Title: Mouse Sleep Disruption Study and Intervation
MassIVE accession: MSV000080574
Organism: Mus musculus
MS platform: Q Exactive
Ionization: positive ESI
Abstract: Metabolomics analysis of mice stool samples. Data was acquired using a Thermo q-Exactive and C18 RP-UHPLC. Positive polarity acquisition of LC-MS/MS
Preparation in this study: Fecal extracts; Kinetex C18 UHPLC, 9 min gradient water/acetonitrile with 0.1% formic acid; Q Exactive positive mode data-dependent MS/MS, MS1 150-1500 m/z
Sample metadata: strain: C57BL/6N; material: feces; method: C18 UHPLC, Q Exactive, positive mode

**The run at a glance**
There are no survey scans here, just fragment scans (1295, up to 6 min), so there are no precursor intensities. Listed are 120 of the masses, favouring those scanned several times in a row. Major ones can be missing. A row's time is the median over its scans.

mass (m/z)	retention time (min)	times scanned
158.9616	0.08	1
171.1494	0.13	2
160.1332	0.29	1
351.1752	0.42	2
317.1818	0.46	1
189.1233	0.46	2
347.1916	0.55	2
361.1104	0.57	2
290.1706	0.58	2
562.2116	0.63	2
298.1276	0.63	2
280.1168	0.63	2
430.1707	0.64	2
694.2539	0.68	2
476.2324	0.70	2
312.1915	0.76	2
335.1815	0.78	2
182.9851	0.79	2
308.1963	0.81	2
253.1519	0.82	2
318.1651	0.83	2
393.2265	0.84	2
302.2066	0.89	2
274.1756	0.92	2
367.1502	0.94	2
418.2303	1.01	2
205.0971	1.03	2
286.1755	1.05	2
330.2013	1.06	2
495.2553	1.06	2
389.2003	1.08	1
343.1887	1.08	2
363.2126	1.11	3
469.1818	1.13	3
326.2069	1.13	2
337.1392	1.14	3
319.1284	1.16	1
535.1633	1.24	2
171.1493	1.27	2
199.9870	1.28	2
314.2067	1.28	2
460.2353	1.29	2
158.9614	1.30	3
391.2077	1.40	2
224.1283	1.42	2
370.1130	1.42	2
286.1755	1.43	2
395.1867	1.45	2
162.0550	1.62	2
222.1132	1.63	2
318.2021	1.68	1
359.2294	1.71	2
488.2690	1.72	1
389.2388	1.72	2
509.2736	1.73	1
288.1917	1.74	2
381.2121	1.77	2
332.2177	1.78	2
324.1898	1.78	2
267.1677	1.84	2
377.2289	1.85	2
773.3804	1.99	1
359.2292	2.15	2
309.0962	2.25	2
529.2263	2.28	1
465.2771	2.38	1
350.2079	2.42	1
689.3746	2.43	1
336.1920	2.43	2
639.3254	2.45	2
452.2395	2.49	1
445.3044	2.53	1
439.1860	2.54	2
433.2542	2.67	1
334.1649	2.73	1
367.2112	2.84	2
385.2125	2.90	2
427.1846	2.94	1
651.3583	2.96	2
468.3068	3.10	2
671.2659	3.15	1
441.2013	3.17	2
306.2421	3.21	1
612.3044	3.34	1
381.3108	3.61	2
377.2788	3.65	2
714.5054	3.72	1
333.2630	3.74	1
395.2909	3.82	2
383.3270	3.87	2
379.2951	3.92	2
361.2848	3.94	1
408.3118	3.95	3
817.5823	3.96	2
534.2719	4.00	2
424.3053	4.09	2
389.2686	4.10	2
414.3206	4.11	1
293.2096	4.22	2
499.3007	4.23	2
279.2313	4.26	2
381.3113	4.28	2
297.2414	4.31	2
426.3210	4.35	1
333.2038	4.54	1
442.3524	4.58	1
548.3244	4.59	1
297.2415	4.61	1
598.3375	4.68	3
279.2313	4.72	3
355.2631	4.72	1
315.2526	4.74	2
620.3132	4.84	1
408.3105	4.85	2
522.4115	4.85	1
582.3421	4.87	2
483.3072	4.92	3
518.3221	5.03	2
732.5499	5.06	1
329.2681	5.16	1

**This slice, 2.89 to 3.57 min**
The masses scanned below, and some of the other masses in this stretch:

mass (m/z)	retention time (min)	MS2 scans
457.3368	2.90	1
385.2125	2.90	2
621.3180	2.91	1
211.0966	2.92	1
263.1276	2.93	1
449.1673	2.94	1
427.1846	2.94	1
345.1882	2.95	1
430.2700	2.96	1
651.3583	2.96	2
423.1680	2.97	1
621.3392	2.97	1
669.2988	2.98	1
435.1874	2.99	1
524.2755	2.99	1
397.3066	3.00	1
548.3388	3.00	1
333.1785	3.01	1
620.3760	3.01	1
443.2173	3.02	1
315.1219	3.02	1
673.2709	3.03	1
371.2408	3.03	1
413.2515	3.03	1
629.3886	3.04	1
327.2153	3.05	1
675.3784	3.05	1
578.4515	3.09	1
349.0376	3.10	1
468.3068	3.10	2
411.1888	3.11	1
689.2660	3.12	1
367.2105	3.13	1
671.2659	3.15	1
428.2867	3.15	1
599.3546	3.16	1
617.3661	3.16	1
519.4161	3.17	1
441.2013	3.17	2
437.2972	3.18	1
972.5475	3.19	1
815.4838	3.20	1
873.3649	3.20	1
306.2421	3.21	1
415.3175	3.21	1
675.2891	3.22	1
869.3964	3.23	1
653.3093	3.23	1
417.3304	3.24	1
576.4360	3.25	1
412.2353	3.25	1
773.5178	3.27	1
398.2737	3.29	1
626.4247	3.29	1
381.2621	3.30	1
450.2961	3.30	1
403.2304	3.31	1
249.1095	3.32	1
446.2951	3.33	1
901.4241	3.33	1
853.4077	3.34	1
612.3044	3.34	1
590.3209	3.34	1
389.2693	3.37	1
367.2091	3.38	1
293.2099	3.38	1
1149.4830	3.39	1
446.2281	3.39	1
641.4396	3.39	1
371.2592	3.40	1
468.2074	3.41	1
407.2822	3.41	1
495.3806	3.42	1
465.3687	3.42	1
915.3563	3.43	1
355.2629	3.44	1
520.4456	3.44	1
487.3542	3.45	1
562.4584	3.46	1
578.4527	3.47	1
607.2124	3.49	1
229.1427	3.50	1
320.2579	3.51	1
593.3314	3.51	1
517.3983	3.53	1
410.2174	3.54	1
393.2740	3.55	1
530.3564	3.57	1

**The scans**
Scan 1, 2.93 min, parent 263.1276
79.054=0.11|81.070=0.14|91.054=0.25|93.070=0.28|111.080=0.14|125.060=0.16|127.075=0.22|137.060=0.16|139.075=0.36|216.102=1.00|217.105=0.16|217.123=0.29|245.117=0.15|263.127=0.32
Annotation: Likely formula C15H18O4 ([M+H]+, ion C15H19O4+). Estimated probability 0.89.
Fragment ions:
- 79.054 C6H7+
- 81.070 C6H9+
- 91.054 C7H7+
- 93.070 C7H9+
- 111.080 C7H11O+
- 125.060 C7H9O2+
- 127.075 C7H11O2+
- 137.060 C8H9O2+
- 139.075 C8H11O2+
- 217.123 C14H17O2+
- 245.117 C15H17O3+
- 263.127 C15H19O4+ precursor

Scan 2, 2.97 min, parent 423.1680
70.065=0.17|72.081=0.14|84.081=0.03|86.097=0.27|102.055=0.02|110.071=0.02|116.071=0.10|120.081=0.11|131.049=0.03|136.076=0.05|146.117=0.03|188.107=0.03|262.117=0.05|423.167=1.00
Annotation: Likely formula C22H28N2O4 ([M+K]+, ion C22H28KN2O4+). This ion alone may not settle the call. Estimated probability 0.84.
Fragment ions:
- 70.065 C4H8N+
- 72.081 C4H10N+
- 84.081 C5H10N+
- 86.097 C5H12N+
- 102.055 C4H8NO2+
- 116.071 C5H10NO2+
- 131.049 C9H7O+
- 136.076 C8H10NO+
- 146.117 C7H16NO2+
- 188.107 C12H14NO+
- 423.167 C22H28KN2O4+ precursor

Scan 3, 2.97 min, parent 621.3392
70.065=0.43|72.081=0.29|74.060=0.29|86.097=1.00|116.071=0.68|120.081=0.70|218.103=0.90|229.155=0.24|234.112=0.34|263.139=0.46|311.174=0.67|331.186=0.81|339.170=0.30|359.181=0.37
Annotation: The ion at 311.174 would be the monomer if this is a proton-bound dimer. Small ions: 116.071 C5H10NO2+, 86.097 C5H12N+, 74.060 C3H8NO+, 72.081 C4H10N+, 70.065 C4H8N+. Possible markers: 86.097 (leucine or isoleucine immonium), 70.065 (proline immonium).

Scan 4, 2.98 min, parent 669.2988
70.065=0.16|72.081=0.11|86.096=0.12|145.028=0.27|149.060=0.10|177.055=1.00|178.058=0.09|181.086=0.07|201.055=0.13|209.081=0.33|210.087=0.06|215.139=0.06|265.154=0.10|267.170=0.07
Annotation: Ion formula probably C35H45N2O11+. A better scan would help confirm this. Estimated probability 0.73.
Fragment ions:
- 70.065 C4H8N+
- 72.081 C4H10N+
- 86.096 C5H12N+
- 145.028 C9H5O2+
- 149.060 C9H9O2+
- 177.055 C10H9O3+
- 181.086 C10H13O3+
- 201.055 C12H9O3+
- 209.081 C11H13O4+
- 215.139 C10H19N2O3+
- 265.154 C14H21N2O3+
- 267.170 C14H23N2O3+

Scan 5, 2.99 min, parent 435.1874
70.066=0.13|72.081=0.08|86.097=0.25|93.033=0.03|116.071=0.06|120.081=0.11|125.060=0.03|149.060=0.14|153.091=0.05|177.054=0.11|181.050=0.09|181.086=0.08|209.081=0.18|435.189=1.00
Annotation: Likely formula C23H28N2O5 ([M+Na]+, ion C23H28N2NaO5+). Estimated probability 0.86. Class: Cinnamic acids and derivatives. This ion alone may not settle the call.
Fragment ions:
- 70.066 C4H8N+
- 72.081 C4H10N+
- 86.097 C5H12N+
- 93.033 C6H5O+
- 116.071 C5H10NO2+
- 125.060 C7H9O2+
- 149.060 C9H9O2+
- 153.091 C9H13O2+
- 177.054 C10H9O3+
- 181.050 C9H9O4+
- 181.086 C10H13O3+
- 209.081 C11H13O4+
- 435.189 C23H28N2NaO5+ precursor

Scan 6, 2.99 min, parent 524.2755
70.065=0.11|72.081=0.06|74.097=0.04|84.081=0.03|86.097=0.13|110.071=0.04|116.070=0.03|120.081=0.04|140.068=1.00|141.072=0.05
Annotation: Ion formula probably C29H38N3O6+. This ion alone may not settle the call. Some main peaks are unassigned, so the spectrum may be mixed.

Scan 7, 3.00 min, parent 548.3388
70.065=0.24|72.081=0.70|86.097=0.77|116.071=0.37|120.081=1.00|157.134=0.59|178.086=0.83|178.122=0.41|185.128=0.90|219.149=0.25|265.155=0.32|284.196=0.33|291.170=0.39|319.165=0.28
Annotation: Small ions: 157.134 C8H17N2O+, 116.071 C5H10NO2+, 86.097 C5H12N+, 72.081 C4H10N+, 70.065 C4H8N+. Possible markers: 86.097 (leucine or isoleucine immonium), 70.065 (proline immonium).

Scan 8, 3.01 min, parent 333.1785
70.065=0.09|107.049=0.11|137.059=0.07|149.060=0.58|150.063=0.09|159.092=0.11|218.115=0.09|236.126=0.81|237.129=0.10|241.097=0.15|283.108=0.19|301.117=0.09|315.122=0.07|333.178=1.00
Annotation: Likely formula C16H26N2O4 ([M+Na]+, ion C16H26N2NaO4+). Estimated probability 0.89.
Fragment ions:
- 70.065 C4H8N+
- 107.049 C7H7O+
- 137.059 C8H9O2+
- 149.060 C9H9O2+
- 159.092 C10H11N2+
- 218.115 C11H17NNaO2+
- 236.126 C11H19NNaO3+
- 333.178 C16H26N2NaO4+ precursor

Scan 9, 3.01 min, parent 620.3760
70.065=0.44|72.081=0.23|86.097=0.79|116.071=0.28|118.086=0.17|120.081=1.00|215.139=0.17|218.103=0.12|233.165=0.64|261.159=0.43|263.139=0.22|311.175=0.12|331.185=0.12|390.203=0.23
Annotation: Ion formula probably C30H50N7O7+. Estimated probability 0.78.
Fragment ions:
- 70.065 C4H8N+
- 72.081 C4H10N+
- 86.097 C5H12N+
- 116.071 C5H10NO2+
- 118.086 C5H12NO2+
- 215.139 C10H19N2O3+
- 233.165 C14H21N2O+
- 261.159 C15H21N2O2+
- 263.139 C14H19N2O3+
- 311.175 C19H23N2O2+
- 331.185 C15H27N2O6+
- 390.203 C20H28N3O5+

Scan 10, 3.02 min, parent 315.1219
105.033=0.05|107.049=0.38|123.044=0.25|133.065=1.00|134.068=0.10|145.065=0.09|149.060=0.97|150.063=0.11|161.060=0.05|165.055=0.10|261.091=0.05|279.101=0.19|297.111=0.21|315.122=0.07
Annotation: Likely formula C18H18O5 ([M+H]+, ion C18H19O5+). Estimated probability 0.97. Class: Furanoid lignans.
Fragment ions:
- 105.033 C7H5O+
- 107.049 C7H7O+
- 123.044 C7H7O2+
- 133.065 C9H9O+
- 145.065 C10H9O+
- 149.060 C9H9O2+
- 161.060 C10H9O2+
- 165.055 C9H9O3+
- 261.091 C18H13O2+
- 279.101 C18H15O3+
- 297.111 C18H17O4+
- 315.122 C18H19O5+ precursor
Candidates for C18H18O5 [M+H]+, with the chance of each:
- 5-Hydroxyenterolactone, O=C1OCC(Cc2cccc(O)c2)C1Cc1cc(O)cc(O)c1 26%
- 4'-Hydroxyenterolactone, O=C1OCC(Cc2ccc(O)c(O)c2)C1Cc1cccc(O)c1 10%
- 4-Hydroxyenterolactone, O=C1OCC(Cc2cccc(O)c2)C1Cc1ccc(O)c(O)c1 8%
- 6'-Hydroxyenterolactone, O=C1OCC(Cc2cc(O)ccc2O)C1Cc1cccc(O)c1 4%
- 6-Hydroxyenterolactone, O=C1OCC(Cc2cccc(O)c2)C1Cc1cc(O)ccc1O 4%
- not listed 48%

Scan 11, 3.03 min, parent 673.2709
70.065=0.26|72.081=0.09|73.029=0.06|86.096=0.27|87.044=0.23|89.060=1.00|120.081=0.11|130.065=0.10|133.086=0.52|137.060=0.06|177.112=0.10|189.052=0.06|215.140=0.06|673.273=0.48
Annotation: Small ions: 133.086 C6H13O3+, 130.065 C9H8N+, 89.060 C4H9O2+, 87.044 C4H7O2+, 86.096 C5H12N+, 73.029 C3H5O2+, 72.081 C4H10N+, 70.065 C4H8N+. Possible markers: 133.086 (polyethylene glycol unit), 89.060 (polyethylene glycol unit), 86.096 (leucine or isoleucine immonium).

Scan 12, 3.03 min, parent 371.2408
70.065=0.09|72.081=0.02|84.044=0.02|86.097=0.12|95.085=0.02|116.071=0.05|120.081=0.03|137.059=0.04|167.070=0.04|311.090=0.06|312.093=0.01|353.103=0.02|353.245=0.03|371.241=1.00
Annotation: Small ions: 116.071 C5H10NO2+, 95.085 C7H11+, 86.097 C5H12N+, 84.044 C4H6NO+, 72.081 C4H10N+, 70.065 C4H8N+. Possible markers: 86.097 (leucine or isoleucine immonium), 84.044 (glutamate or glutamine fragment), 70.065 (proline immonium).

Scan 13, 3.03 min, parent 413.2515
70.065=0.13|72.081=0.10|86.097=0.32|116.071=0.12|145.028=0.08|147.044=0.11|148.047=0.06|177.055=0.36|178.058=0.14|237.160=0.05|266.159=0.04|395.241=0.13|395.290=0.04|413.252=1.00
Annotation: Precursor loses H2O to 395.241. Small ions: 116.071 C5H10NO2+, 86.097 C5H12N+, 72.081 C4H10N+, 70.065 C4H8N+. Possible markers: 86.097 (leucine or isoleucine immonium), 70.065 (proline immonium).

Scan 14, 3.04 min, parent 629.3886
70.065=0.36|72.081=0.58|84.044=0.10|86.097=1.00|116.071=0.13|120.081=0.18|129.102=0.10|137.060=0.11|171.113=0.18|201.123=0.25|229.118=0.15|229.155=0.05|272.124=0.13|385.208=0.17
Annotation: Likely formula C29H52N6O9 ([M+H]+, ion C29H53N6O9+). Estimated probability 0.90.
Fragment ions:
- 70.065 C4H8N+
- 72.081 C4H10N+
- 84.044 C4H6NO+
- 86.097 C5H12N+
- 116.071 C5H10NO2+
- 129.102 C6H13N2O+
- 137.060 C8H9O2+
- 171.113 C8H15N2O2+
- 201.123 C9H17N2O3+
- 229.118 C10H17N2O4+
- 229.155 C11H21N2O3+
- 272.124 C11H18N3O5+
- 385.208 C17H29N4O6+

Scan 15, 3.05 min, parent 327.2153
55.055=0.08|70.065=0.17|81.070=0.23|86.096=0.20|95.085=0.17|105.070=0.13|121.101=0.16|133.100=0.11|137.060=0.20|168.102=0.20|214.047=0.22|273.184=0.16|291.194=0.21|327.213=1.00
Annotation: Precursor loses 2 H2O to 291.194, 3 H2O to 273.184. Small ions: 133.100 C10H13+, 121.101 C9H13+, 105.070 C8H9+, 95.085 C7H11+, 86.096 C5H12N+, 81.070 C6H9+, 70.065 C4H8N+, 55.055 C4H7+. Possible markers: 86.096 (leucine or isoleucine immonium), 70.065 (proline immonium).

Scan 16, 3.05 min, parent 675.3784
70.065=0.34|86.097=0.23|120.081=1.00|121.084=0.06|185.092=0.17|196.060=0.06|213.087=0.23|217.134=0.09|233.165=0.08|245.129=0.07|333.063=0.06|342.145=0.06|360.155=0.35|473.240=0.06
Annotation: Small ions: 86.097 C5H12N+, 70.065 C4H8N+. Possible markers: 86.097 (leucine or isoleucine immonium), 70.065 (proline immonium).

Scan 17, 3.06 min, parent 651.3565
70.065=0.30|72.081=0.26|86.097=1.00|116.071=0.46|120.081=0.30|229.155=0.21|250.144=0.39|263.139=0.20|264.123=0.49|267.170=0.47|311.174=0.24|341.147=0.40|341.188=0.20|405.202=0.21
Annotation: Likely formula C32H50N4O10 ([M+H]+, ion C32H51N4O10+). A better scan would help confirm this. Estimated probability 0.78.
Fragment ions:
- 70.065 C4H8N+
- 72.081 C4H10N+
- 86.097 C5H12N+
- 116.071 C5H10NO2+
- 229.155 C11H21N2O3+
- 250.144 C14H20NO3+
- 263.139 C14H19N2O3+
- 264.123 C14H18NO4+
- 267.170 C14H23N2O3+
- 311.174 C19H23N2O2+
- 341.188 C20H25N2O3+
- 405.202 C21H29N2O6+

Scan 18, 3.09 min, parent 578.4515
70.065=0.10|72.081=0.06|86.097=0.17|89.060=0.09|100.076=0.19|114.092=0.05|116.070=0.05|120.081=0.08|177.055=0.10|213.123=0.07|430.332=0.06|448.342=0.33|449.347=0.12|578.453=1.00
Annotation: Likely formula C33H59N3O5 ([M+H]+, ion C33H60N3O5+). Estimated probability 0.90. Class: Steroids and steroid derivatives. A better scan would help confirm this.
Fragment ions:
- 70.065 C4H8N+
- 72.081 C4H10N+
- 86.097 C5H12N+
- 100.076 C5H10NO+
- 114.092 C6H12NO+
- 116.070 C5H10NO2+
- 177.055 C10H9O3+
- 213.123 C10H17N2O3+
- 430.332 C27H44NO3+
- 448.342 C27H46NO4+
- 578.453 C33H60N3O5+ precursor
Candidates for C33H59N3O5 [M+H]+, with the chance of each:
- CC(=O)NCCCCNCCCNC(=O)CCC(C)C1CCC2C3C(O)C(O)C4CC(O)CCC4(C)C3CCC12C 43%
- N-acetyl-spermidine-CA, CC(=O)NCCCCNCCCNC(=O)CCC(C)C1CCC2C3C(O)CC4CC(O)CCC4(C)C3CC(O)C12C 4%
- not listed 53%

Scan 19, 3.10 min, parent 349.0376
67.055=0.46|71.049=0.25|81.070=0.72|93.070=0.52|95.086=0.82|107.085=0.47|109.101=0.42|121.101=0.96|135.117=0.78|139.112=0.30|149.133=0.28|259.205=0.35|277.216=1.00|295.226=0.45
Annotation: Small ions: 135.117 C10H15+, 121.101 C9H13+, 109.101 C8H13+, 107.085 C8H11+, 95.086 C7H11+, 93.070 C7H9+, 81.070 C6H9+, 71.049 C4H7O+, 67.055 C5H7+.

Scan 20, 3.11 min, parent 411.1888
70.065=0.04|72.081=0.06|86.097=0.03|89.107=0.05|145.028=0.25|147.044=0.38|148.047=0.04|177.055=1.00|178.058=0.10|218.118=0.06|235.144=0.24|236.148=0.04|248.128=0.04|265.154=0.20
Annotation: Likely COc1cc(C=CC(=O)NCCCCNC(=O)C=Cc2ccc(O)cc2)ccc1O (C23H26N2O5, [M+H]+). Estimated probability 0.72. Class: Cinnamic acids and derivatives.
Fragment ions:
- 70.065 C4H8N+
- 72.081 C4H10N+
- 89.107 C4H13N2+
- 145.028 C9H5O2+
- 147.044 C9H7O2+ coumaroyl acylium
- 177.055 C10H9O3+ feruloyl acylium
- 218.118 C13H16NO2+ (*CCCCNC(=O)C=Cc1ccc(O)cc1)
- 235.144 C13H19N2O2+ (*NCCCCNC(=O)C=Cc1ccc(O)cc1)
- 248.128 C14H18NO3+ (*CCCCNC(=O)C=Cc1ccc(O)c(OC)c1)
- 265.154 C14H21N2O3+
Candidates for C23H26N2O5 [M+H]+, with the chance of each:
- COc1cc(C=CC(=O)NCCCCNC(=O)C=Cc2ccc(O)cc2)ccc1O 72%
- Coumaroyl feruloylputrescine, COc1cc(C=CC(=O)N(CCCCN)C(=O)C=Cc2ccc(O)cc2)ccc1O 4%
- not listed 24%

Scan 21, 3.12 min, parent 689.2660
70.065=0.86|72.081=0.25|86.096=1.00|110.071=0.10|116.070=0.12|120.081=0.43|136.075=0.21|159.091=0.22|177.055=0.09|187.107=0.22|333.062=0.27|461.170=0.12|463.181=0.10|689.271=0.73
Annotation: Ion formula probably C35H42N2NaO11+. This ion alone may not settle the call. Estimated probability 0.72.
Fragment ions:
- 70.065 C4H8N+
- 72.081 C4H10N+
- 86.096 C5H12N+
- 116.070 C5H10NO2+
- 136.075 C8H10NO+
- 159.091 C10H11N2+
- 177.055 C10H9O3+
- 187.107 C8H15N2O3+
- 689.271 C35H42N2NaO11+ precursor

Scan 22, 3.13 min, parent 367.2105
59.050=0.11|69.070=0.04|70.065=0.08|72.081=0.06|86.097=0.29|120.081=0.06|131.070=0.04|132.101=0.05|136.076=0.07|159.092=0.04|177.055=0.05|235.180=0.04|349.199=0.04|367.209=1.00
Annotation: Precursor loses H2O to 349.199. Small ions: 159.092 C10H11N2+, 136.076 C8H10NO+, 86.097 C5H12N+, 72.081 C4H10N+, 70.065 C4H8N+, 69.070 C5H9+, 59.050 C3H7O+. Possible markers: 136.076 (tyrosine immonium), 86.097 (leucine or isoleucine immonium), 70.065 (proline immonium).

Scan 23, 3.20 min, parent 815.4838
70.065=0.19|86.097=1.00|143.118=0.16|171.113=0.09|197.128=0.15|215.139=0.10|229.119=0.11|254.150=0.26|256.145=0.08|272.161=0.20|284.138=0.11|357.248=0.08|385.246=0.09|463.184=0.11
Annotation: Ion formula probably C37H67N8O12+. Estimated probability 0.70.
Fragment ions:
- 70.065 C4H8N+
- 86.097 C5H12N+
- 143.118 C7H15N2O+
- 171.113 C8H15N2O2+
- 197.128 C10H17N2O2+
- 215.139 C10H19N2O3+
- 254.150 C12H20N3O3+
- 256.145 C15H18N3O+
- 284.138 C16H18N3O2+
- 463.184 C23H29NO9+•

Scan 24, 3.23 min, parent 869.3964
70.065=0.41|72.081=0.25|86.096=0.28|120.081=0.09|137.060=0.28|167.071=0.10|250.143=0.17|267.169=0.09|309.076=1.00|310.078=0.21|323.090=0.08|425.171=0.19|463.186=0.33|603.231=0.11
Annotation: Small ions: 167.071 C9H11O3+, 86.096 C5H12N+, 72.081 C4H10N+, 70.065 C4H8N+. Possible markers: 86.096 (leucine or isoleucine immonium), 70.065 (proline immonium).

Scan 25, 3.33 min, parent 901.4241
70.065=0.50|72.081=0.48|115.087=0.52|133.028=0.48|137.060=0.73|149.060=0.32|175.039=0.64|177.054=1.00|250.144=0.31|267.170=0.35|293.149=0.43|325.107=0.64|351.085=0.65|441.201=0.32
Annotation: Small ions: 115.087 C5H11N2O+, 72.081 C4H10N+, 70.065 C4H8N+. Possible markers: 70.065 (proline immonium).

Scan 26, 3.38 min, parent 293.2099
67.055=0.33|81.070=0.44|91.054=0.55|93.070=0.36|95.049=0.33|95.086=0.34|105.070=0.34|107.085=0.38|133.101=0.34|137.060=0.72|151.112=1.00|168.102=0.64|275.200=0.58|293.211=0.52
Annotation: Precursor loses H2O to 275.200. Small ions: 151.112 C10H15O+, 133.101 C10H13+, 107.085 C8H11+, 105.070 C8H9+, 95.086 C7H11+, 93.070 C7H9+, 91.054 C7H7+, 81.070 C6H9+, 67.055 C5H7+. Possible markers: 91.054 (benzyl or tropylium).

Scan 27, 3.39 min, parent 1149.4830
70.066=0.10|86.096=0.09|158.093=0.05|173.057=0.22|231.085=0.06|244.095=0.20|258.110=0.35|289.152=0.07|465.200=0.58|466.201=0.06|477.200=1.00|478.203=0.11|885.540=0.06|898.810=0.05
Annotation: Small ions: 86.096 C5H12N+, 70.066 C4H8N+.

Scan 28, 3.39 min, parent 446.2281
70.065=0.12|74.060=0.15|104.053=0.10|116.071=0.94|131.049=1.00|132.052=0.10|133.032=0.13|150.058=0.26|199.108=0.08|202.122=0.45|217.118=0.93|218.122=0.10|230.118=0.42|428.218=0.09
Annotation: Likely formula C23H31N3O6 ([M+H]+, ion C23H32N3O6+). Estimated probability 0.89.
Fragment ions:
- 70.065 C4H8N+
- 74.060 C3H8NO+
- 116.071 C5H10NO2+
- 131.049 C9H7O+
- 199.108 C9H15N2O3+
- 202.122 C13H16NO+
- 217.118 C9H17N2O4+
- 230.118 C14H16NO2+
- 428.218 C23H30N3O5+
Candidates for C23H31N3O6 [M+H]+, with the chance of each:
- CC(C)C(NC(=O)C=Cc1ccccc1)C(=O)NC(C(=O)N1CCCC1C(=O)O)C(C)O (in silico) 12%
- not listed 88%

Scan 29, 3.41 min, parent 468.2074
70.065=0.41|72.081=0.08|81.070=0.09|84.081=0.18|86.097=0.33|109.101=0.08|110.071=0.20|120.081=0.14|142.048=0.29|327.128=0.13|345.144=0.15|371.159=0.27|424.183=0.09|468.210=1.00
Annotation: Likely formula C23H31N3O6 ([M+Na]+, ion C23H31N3NaO6+). This ion alone may not settle the call. Estimated probability 0.74.
Fragment ions:
- 70.065 C4H8N+
- 72.081 C4H10N+
- 81.070 C6H9+
- 84.081 C5H10N+
- 86.097 C5H12N+
- 109.101 C8H13+
- 110.071 C5H8N3+
- 142.048 C4H9NNaO3+
- 424.183 C21H27N3NaO5+
- 468.210 C23H31N3NaO6+ precursor

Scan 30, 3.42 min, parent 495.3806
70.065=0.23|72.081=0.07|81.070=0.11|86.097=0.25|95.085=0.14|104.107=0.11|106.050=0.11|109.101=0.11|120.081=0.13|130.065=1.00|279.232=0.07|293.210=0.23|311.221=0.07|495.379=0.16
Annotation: Ion formula probably C28H51N2O5+. A better scan would help confirm this. Estimated probability 0.73.
Fragment ions:
- 70.065 C4H8N+
- 72.081 C4H10N+
- 81.070 C6H9+
- 86.097 C5H12N+
- 95.085 C7H11+
- 104.107 C5H14NO+
- 106.050 C3H8NO3+
- 109.101 C8H13+
- 130.065 C9H8N+
- 279.232 C18H31O2+
- 293.210 C18H29O3+
- 311.221 C18H31O4+
- 495.379 C28H51N2O5+ precursor

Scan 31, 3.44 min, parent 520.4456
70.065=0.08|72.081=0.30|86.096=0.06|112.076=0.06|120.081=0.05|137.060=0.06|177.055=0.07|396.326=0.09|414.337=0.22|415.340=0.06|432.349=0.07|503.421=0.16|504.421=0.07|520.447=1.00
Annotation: Ion formula probably C31H58N3O3+. A better scan would help confirm this. Estimated probability 0.82.
Fragment ions:
- 70.065 C4H8N+
- 72.081 C4H10N+
- 86.096 C5H12N+
- 112.076 C6H10NO+
- 137.060 C8H9O2+
- 177.055 C10H9O3+
- 432.349 C27H46NO3+
- 503.421 C31H55N2O3+
- 520.447 C31H58N3O3+ precursor

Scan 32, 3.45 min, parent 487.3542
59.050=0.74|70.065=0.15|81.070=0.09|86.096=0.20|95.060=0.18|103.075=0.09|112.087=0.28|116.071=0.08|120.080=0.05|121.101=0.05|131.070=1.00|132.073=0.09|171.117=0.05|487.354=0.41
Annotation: Ranked ion formulas (unconfirmed): C29H47N2O4+, score 0.13. Small ions: 116.071 C5H10NO2+, 95.060 C5H7N2+, 86.096 C5H12N+, 81.070 C6H9+, 70.065 C4H8N+, 59.050 C3H7O+. Possible markers: 86.096 (leucine or isoleucine immonium).

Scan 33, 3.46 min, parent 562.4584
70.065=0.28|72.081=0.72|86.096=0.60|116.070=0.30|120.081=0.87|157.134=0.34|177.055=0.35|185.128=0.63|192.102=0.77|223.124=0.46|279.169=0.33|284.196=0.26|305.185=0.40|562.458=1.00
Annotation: Small ions: 157.134 C8H17N2O+, 116.070 C5H10NO2+, 86.096 C5H12N+, 72.081 C4H10N+, 70.065 C4H8N+. Possible markers: 86.096 (leucine or isoleucine immonium), 70.065 (proline immonium).

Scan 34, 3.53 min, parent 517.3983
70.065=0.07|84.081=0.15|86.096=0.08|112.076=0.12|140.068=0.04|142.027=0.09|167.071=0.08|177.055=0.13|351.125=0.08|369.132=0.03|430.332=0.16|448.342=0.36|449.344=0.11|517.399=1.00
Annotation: Ranked ion formulas (unconfirmed): C31H53N2O4+, score 0.19. Small ions: 86.096 C5H12N+, 84.081 C5H10N+, 70.065 C4H8N+. Possible markers: 86.096 (leucine or isoleucine immonium), 84.081 (lysine or pipecolate immonium), 70.065 (proline immonium).

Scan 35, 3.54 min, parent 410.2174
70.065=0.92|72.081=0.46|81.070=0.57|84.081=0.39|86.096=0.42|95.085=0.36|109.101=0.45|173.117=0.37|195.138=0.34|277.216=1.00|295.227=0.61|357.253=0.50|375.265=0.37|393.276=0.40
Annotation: Ranked ion formulas (unconfirmed): C21H32NO7+, score 0.44. Small ions: 109.101 C8H13+, 95.085 C7H11+, 86.096 C5H12N+, 84.081 C5H10N+, 81.070 C6H9+, 72.081 C4H10N+, 70.065 C4H8N+. Possible markers: 86.096 (leucine or isoleucine immonium), 84.081 (lysine or pipecolate immonium), 70.065 (proline immonium).

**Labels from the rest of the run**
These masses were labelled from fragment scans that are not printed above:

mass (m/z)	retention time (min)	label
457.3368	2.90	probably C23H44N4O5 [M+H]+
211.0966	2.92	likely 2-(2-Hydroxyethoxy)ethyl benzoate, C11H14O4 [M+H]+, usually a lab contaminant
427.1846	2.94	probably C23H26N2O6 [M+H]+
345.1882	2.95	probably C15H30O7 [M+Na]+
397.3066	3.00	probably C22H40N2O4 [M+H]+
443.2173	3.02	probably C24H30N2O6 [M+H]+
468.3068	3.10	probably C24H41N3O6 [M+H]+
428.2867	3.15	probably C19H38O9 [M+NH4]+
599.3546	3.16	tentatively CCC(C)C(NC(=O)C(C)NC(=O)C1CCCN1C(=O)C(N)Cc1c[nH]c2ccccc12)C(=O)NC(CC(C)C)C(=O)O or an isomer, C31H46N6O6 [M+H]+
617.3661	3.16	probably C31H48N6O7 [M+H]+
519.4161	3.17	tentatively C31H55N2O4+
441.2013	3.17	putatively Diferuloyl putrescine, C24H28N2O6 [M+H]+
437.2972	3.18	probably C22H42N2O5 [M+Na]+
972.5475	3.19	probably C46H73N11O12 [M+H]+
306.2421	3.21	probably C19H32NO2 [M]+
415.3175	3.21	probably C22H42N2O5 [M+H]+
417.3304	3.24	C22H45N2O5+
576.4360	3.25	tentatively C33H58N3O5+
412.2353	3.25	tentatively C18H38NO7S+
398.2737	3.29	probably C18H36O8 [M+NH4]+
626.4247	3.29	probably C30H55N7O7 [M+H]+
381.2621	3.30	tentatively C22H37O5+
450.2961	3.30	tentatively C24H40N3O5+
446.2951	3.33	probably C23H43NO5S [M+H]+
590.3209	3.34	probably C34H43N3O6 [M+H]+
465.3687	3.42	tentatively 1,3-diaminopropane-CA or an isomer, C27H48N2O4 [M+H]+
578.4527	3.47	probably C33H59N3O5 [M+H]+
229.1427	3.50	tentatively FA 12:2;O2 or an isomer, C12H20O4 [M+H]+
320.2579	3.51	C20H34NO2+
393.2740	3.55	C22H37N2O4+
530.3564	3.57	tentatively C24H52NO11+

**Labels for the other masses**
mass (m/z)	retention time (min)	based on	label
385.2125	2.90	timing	probably [M+H]+ of the molecule that gives 423.1680 (C22H28N2O4)
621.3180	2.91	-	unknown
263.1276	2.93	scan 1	probably C15H18O4 [M+H]+
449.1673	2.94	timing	probably [M+Na]+ of the molecule that gives 427.1846 (C23H26N2O6)
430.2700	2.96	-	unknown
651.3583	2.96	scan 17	probably C32H50N4O10 [M+H]+
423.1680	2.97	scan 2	probably C22H28N2O4 [M+K]+
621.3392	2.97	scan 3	unknown
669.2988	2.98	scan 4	tentatively C35H45N2O11+
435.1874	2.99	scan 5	probably C23H28N2O5 [M+Na]+
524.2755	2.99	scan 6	tentatively C29H38N3O6+ (the spectrum may be mixed)
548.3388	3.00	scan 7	unknown
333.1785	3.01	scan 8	probably C16H26N2O4 [M+Na]+
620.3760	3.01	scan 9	tentatively C30H50N7O7+
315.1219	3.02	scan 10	probably C18H18O5 [M+H]+
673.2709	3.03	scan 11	unknown
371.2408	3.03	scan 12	unknown
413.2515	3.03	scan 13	unknown
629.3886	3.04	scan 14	probably C29H52N6O9 [M+H]+
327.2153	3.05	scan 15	unknown
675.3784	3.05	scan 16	unknown
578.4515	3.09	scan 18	probably C33H59N3O5 [M+H]+
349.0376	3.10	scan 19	unknown
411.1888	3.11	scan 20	likely COc1cc(C=CC(=O)NCCCCNC(=O)C=Cc2ccc(O)cc2)ccc1O, C23H26N2O5 [M+H]+
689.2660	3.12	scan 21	tentatively C35H42N2NaO11+
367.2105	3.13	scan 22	unknown
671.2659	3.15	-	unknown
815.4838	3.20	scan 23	tentatively C37H67N8O12+
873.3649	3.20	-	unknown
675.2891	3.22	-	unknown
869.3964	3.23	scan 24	unknown
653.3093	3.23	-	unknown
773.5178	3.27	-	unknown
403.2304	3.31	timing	probably [M+Na]+ of the molecule that gives 398.2737 (C18H36O8)
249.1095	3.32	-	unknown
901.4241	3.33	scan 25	unknown
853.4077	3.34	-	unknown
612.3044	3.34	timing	probably [M+Na]+ of the molecule that gives 590.3209 (C34H43N3O6)
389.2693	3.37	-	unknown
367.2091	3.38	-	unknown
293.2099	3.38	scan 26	unknown
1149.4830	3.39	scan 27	unknown
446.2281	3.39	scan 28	probably C23H31N3O6 [M+H]+
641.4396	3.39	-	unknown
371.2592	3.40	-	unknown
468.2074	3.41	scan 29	probably C23H31N3O6 [M+Na]+
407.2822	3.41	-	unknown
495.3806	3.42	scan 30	tentatively C28H51N2O5+
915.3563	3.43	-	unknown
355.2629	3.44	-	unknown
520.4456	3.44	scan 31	tentatively C31H58N3O3+
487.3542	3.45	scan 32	unknown
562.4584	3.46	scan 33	unknown
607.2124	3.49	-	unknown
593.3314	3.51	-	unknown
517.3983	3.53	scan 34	unknown
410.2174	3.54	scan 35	unknown

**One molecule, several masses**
- At 2.94 min, 2 masses probably come from one molecule, C23H26N2O6: 427.1846 [M+H]+ and 449.1673 [M+Na]+.
- At 2.97 min, 2 masses probably come from one molecule, C22H28N2O4: 423.1680 [M+K]+ and 385.2125 [M+H]+.
- At 3.29 min, 2 masses probably come from one molecule, C18H36O8: 398.2737 [M+NH4]+ and 403.2304 [M+Na]+.
- At 3.34 min, 2 masses probably come from one molecule, C34H43N3O6: 590.3209 [M+H]+ and 612.3044 [M+Na]+.